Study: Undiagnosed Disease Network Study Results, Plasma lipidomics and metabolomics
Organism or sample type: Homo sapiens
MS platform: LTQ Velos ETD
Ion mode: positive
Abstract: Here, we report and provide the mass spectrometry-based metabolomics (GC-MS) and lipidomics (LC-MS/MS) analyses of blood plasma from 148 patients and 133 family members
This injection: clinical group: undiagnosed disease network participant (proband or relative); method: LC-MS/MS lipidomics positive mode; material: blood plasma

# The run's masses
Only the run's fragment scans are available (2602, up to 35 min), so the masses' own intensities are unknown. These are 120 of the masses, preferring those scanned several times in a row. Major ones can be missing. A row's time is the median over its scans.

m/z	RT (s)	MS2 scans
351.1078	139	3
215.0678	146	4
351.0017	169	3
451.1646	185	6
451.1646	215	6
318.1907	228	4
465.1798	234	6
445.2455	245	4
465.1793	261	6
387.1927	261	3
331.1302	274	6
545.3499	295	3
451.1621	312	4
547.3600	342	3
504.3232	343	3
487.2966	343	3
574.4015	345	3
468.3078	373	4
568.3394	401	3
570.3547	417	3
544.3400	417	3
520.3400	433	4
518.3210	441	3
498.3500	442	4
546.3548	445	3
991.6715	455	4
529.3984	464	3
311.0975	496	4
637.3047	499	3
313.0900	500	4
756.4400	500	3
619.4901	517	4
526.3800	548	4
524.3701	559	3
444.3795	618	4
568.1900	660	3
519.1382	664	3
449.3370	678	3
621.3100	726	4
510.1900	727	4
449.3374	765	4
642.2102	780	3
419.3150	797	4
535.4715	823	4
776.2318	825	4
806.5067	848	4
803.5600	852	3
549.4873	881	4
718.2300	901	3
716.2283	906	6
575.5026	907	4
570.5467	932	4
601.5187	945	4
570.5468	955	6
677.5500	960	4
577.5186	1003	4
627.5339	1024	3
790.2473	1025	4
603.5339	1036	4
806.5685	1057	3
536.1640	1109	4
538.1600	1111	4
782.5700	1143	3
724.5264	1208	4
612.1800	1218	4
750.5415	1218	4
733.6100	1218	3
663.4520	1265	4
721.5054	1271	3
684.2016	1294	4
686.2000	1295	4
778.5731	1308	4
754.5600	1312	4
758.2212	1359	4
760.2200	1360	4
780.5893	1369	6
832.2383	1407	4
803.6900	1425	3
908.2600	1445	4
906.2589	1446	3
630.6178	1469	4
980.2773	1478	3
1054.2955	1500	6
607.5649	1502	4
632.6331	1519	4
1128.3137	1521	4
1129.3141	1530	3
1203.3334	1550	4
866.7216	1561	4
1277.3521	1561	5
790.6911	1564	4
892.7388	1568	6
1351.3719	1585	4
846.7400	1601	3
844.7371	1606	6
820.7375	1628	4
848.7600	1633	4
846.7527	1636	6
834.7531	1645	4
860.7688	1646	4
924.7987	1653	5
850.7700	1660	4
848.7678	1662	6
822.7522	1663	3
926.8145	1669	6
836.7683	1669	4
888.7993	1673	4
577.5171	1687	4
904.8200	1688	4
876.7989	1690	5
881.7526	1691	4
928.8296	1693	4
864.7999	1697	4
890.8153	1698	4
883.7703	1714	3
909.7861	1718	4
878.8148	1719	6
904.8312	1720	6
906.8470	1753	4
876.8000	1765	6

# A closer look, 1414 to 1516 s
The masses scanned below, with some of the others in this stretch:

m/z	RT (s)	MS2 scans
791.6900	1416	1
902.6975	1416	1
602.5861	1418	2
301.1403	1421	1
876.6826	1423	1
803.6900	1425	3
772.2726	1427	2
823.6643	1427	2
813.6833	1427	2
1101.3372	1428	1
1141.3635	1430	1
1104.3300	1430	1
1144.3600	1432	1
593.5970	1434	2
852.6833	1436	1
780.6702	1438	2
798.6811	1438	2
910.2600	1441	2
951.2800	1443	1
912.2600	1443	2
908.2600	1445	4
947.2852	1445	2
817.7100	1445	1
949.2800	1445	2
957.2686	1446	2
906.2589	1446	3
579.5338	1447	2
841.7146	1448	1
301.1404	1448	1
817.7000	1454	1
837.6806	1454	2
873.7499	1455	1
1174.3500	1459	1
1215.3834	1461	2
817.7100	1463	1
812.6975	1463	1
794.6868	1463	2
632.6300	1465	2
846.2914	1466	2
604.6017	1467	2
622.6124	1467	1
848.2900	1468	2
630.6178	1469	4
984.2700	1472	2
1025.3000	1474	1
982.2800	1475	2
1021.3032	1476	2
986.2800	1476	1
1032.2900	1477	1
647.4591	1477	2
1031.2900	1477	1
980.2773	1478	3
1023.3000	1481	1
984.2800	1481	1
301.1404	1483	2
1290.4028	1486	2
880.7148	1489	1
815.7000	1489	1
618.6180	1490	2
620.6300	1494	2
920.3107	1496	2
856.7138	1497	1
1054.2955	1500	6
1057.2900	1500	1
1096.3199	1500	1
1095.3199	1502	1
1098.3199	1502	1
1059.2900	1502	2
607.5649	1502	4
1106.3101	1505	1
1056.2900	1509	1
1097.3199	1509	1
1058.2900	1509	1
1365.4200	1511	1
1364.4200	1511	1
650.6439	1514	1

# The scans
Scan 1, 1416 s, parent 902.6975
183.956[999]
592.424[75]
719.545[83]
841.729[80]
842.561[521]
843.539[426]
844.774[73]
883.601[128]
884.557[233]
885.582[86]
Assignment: Best ion formula, uncertain: C54H97NO7P+. A better scan would help confirm this.

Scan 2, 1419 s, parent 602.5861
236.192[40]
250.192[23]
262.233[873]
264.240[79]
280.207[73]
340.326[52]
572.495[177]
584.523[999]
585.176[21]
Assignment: The ion is C40H76NO2+. A better scan would help confirm this. Some main peaks are unassigned, so the spectrum may be mixed.

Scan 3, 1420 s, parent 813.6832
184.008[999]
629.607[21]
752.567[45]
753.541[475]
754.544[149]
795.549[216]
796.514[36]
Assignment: A weak lead: SM 42:2;O2, C47H93N2O6P, [M+H]+. A better scan would help confirm this.

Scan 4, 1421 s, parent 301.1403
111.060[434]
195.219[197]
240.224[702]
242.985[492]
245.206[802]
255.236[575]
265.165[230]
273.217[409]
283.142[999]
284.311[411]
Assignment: Best ion formula, uncertain: C16H22NaO4+.

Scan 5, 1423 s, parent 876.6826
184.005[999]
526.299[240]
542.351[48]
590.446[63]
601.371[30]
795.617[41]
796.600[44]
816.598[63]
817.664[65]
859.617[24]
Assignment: Best ion formula, uncertain: C52H95NO7P+. A better scan would help confirm this.

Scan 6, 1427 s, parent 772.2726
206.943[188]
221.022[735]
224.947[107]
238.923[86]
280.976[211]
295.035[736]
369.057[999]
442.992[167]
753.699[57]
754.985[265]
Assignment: Reads as siloxane background ion. A better scan would help confirm this.

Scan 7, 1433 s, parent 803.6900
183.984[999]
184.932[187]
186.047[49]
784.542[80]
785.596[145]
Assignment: Best ion formula, uncertain: C46H94N2O6P+. The selected precursor is its M+2 isotope peak.

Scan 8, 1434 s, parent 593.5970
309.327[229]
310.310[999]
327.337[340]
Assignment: [M+H]+ of C38H76N2O2; probably CCCCCCCCCCCCCCCCCC(=O)NCCNC(=O)CCCCCCCCCCCCCCCCC or a near isomer. Likely class: Fatty Acyls.
Assigned peaks:
327.337 C20H43N2O+
310.310 C20H40NO+
309.327 C20H41N2+

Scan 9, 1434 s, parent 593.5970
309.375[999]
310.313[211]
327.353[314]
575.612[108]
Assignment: Best ion formula, uncertain: C38H77N2O2+. A better scan would help confirm this. Some main peaks are unassigned, so the spectrum may be mixed.

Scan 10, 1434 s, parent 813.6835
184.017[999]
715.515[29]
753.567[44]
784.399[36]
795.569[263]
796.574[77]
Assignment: The ion is C47H94N2O6P+. A better scan would help confirm this.

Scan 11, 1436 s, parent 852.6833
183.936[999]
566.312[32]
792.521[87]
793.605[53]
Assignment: Best ion formula, uncertain: C50H95NO7P+. A better scan would help confirm this. Some main peaks are unassigned, so the spectrum may be mixed.

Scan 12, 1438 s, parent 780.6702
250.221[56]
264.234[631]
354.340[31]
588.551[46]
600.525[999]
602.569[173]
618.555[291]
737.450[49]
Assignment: The ion is C47H90NO7+. A better scan would help confirm this.

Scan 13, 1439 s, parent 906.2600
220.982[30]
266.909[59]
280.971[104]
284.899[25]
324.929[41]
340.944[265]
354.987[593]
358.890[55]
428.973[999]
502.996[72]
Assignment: Reads as siloxane background ion. A better scan would help confirm this.

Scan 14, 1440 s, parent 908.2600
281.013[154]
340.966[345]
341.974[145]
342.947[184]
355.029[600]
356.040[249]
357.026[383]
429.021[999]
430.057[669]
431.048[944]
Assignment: Reads as siloxane background ion. A better scan would help confirm this.

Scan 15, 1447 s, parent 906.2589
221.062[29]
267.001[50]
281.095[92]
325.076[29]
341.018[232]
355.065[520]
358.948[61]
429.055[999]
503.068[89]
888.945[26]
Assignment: Reads as siloxane background ion. A better scan would help confirm this.

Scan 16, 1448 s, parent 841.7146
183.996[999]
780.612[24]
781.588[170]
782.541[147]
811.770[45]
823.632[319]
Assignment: Best ion formula, uncertain: C49H98N2O6P+. A better scan would help confirm this.

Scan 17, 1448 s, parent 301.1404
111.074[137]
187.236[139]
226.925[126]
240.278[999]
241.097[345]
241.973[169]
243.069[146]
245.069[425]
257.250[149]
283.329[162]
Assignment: The ion is C16H22NaO4+. This ion alone may not settle the call.

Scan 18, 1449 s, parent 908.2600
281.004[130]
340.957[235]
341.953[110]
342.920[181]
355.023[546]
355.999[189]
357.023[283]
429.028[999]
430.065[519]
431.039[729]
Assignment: Reads as siloxane background ion. A better scan would help confirm this.

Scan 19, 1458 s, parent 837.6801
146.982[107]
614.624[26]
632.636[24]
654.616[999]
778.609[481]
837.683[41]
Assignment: Likely the lipid SM 42:1;O2 (C47H95N2O6P, [M+Na]+).
Assigned peaks:
837.683 C47H95N2NaO6P+ (precursor)
778.609 C44H86NNaO6P+ loss of C3H9N
146.982 C2H5NaO4P+

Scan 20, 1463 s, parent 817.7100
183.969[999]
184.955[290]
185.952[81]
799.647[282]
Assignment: Best ion formula, uncertain: C47H98N2O6P+. A better scan would help confirm this. Some main peaks are unassigned, so the spectrum may be mixed.

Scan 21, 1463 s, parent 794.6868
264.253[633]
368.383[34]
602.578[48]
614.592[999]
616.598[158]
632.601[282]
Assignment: The ion is C48H92NO7+. A better scan would help confirm this.

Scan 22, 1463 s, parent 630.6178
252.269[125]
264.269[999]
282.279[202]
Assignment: A weak lead: Cer 42:2;O2, C42H81NO3, [M+H-H2O]+.
Assigned peaks:
282.279 C18H36NO+
264.269 C18H34N+
252.269 C17H34N+

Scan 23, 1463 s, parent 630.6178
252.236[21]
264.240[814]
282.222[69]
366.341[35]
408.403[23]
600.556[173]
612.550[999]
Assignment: Best ion formula, uncertain: C42H80NO2+. A better scan would help confirm this. Some main peaks are unassigned, so the spectrum may be mixed.

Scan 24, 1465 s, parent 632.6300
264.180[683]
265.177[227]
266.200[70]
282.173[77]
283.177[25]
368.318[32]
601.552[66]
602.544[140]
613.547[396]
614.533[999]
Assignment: The ion is C42H82NO2+. A better scan would help confirm this. Some main peaks are unassigned, so the spectrum may be mixed.

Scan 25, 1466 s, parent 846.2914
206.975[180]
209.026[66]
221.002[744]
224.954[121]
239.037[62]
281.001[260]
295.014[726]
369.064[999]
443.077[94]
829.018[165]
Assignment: Reads as siloxane background ion. A better scan would help confirm this.

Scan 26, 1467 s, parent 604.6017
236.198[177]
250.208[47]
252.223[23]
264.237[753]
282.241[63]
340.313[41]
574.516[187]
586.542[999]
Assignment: The ion is C40H78NO2+. A better scan would help confirm this. Some main peaks are unassigned, so the spectrum may be mixed.

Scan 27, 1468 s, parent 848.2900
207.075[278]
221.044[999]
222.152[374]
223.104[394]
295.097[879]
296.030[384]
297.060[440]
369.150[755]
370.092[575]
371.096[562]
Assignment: Reads as siloxane background ion. A better scan would help confirm this.

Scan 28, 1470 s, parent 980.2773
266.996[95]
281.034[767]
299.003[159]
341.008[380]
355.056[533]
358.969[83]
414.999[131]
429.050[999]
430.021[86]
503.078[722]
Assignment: Likely formula C45H51NO22 ([M+Na]+, ion C45H51NNaO22+). A better scan would help confirm this.
Assigned peaks:
430.021 C13H13NNaO14+
414.999 C11H11O17+
299.003 C11H7O10+

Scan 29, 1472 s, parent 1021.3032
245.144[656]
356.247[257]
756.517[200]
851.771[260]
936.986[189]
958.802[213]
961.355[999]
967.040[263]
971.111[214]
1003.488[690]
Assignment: Best ion formula, uncertain: C47H54N2NaO22+. This ion alone may not settle the call. Some main peaks are unassigned, so the spectrum may be mixed.

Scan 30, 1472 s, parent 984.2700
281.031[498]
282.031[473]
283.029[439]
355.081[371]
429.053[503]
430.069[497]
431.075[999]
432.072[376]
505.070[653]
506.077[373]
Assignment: Reads as siloxane background ion. A better scan would help confirm this.

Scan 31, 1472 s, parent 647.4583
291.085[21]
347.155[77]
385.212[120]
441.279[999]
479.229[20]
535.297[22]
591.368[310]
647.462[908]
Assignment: The ion is C42H64O3P+. A better scan would help confirm this.

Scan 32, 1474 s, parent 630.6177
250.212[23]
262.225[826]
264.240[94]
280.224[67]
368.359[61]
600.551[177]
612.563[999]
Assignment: The ion is C42H80NO2+. A better scan would help confirm this. Some main peaks are unassigned, so the spectrum may be mixed.

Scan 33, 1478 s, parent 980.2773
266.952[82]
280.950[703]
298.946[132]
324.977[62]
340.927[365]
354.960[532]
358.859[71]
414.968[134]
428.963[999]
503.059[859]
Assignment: Likely formula C45H51NO22 ([M+Na]+, ion C45H51NNaO22+). A better scan would help confirm this.

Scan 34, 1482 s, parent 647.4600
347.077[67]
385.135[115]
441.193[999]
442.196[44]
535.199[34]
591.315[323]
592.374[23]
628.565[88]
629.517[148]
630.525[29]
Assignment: Best ion formula, uncertain: C42H64O3P+. A better scan would help confirm this.

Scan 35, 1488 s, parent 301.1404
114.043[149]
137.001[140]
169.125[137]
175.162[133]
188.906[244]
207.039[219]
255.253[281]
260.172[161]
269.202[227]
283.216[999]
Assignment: Best ion formula, uncertain: C16H22NaO4+. A better scan would help confirm this.

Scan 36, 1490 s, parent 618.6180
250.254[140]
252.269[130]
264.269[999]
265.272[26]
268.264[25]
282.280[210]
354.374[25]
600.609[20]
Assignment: Cer 18:1;O2/23:0, C41H81NO3, [M+H-H2O]+; ceramide by its class-specific fragments.
Assigned peaks:
282.280 C18H36NO+
264.269 C18H34N+
252.269 C17H34N+
250.254 C17H32N+

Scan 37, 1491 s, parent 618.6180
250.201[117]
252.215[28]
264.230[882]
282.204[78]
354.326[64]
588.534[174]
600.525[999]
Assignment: The ion is C41H80NO2+. A better scan would help confirm this. Some main peaks are unassigned, so the spectrum may be mixed.

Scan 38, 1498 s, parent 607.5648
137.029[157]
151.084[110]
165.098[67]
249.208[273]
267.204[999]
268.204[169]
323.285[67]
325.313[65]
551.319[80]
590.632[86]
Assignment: Best ion formula, uncertain: C39H75O4+. A better scan would help confirm this. Some main peaks are unassigned, so the spectrum may be mixed.

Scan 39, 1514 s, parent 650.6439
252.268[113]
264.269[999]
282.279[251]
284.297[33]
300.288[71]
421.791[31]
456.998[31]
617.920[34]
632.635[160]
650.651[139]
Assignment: ceramide; Cer 18:1;O2/24:0; C42H83NO3; [M+H]+.
Assigned peaks:
650.651 C42H84NO3+ (precursor)
632.635 C42H82NO2+ loss of H2O
282.279 C18H36NO+
264.269 C18H34N+
252.268 C17H34N+

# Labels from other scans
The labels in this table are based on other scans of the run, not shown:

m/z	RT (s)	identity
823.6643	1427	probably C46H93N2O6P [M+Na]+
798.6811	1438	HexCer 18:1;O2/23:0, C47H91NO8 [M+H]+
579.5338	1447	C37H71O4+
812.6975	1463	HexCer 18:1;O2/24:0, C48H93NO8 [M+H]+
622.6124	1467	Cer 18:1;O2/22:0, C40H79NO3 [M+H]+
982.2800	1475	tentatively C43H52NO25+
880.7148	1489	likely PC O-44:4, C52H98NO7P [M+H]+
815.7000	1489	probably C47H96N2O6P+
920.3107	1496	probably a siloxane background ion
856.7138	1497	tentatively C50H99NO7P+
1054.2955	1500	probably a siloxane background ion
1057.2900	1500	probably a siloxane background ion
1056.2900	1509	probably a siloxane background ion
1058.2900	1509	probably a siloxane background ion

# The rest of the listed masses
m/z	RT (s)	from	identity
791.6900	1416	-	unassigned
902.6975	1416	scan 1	tentatively C54H97NO7P+
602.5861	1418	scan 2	probably C40H76NO2+ (the spectrum may be mixed)
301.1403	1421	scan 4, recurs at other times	tentatively C16H22NaO4+ (perhaps background, or a peak's tail)
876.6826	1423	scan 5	tentatively C52H95NO7P+
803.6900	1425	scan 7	perhaps an isotope peak of C46H94N2O6P+
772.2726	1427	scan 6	probably a siloxane background ion
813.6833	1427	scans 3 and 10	tentatively SM 42:2;O2, C47H93N2O6P [M+H]+
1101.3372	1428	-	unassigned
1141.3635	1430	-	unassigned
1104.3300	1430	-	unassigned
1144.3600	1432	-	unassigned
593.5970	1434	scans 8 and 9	likely CCCCCCCCCCCCCCCCCC(=O)NCCNC(=O)CCCCCCCCCCCCCCCCC or an isomer, C38H76N2O2 [M+H]+, usually a lab contaminant
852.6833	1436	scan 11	tentatively C50H95NO7P+ (the spectrum may be mixed)
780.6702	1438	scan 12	probably C47H90NO7+
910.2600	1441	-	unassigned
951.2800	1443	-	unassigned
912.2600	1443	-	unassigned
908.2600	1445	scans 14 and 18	probably a siloxane background ion
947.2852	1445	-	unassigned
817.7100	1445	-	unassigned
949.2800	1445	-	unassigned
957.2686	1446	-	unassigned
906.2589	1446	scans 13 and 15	probably a siloxane background ion
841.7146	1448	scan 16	tentatively C49H98N2O6P+
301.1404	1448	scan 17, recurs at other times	probably C16H22NaO4+ (perhaps background, or a peak's tail)
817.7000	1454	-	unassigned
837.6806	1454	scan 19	likely SM 42:1;O2, C47H95N2O6P [M+Na]+
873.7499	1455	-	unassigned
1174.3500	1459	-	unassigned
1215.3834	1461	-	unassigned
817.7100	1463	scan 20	tentatively C47H98N2O6P+ (the spectrum may be mixed)
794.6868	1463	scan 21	probably C48H92NO7+
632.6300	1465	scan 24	probably C42H82NO2+ (the spectrum may be mixed)
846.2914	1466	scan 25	probably a siloxane background ion
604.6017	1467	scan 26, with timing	probably [M+H-H2O]+ of the molecule that gives 622.6124 (Cer 18:1;O2/22:0)
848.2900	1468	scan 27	probably a siloxane background ion
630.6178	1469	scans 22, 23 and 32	tentatively Cer 42:2;O2, C42H81NO3 [M+H-H2O]+
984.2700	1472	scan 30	probably a siloxane background ion
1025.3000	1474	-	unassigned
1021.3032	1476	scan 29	tentatively C47H54N2NaO22+ (the spectrum may be mixed)
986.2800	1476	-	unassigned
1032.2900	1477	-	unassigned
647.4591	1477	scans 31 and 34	probably C42H64O3P+
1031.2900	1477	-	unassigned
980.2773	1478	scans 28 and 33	probably C45H51NO22 [M+Na]+
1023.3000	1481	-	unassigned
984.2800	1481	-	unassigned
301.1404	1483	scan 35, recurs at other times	tentatively C16H22NaO4+ (perhaps background, or a peak's tail)
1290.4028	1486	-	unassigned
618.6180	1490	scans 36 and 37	Cer 18:1;O2/23:0, C41H81NO3 [M+H-H2O]+
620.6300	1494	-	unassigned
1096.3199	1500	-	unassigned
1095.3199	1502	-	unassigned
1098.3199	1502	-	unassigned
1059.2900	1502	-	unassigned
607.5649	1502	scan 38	tentatively C39H75O4+ (the spectrum may be mixed)
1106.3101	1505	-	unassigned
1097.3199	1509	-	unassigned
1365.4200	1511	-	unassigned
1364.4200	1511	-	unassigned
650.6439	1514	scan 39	Cer 18:1;O2/24:0, C42H83NO3 [M+H]+

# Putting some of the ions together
- At 1467 s, 2 masses probably come from one molecule, Cer 18:1;O2/22:0 (C40H79NO3): 622.6124 [M+H]+ and 604.6017 [M+H-H2O]+.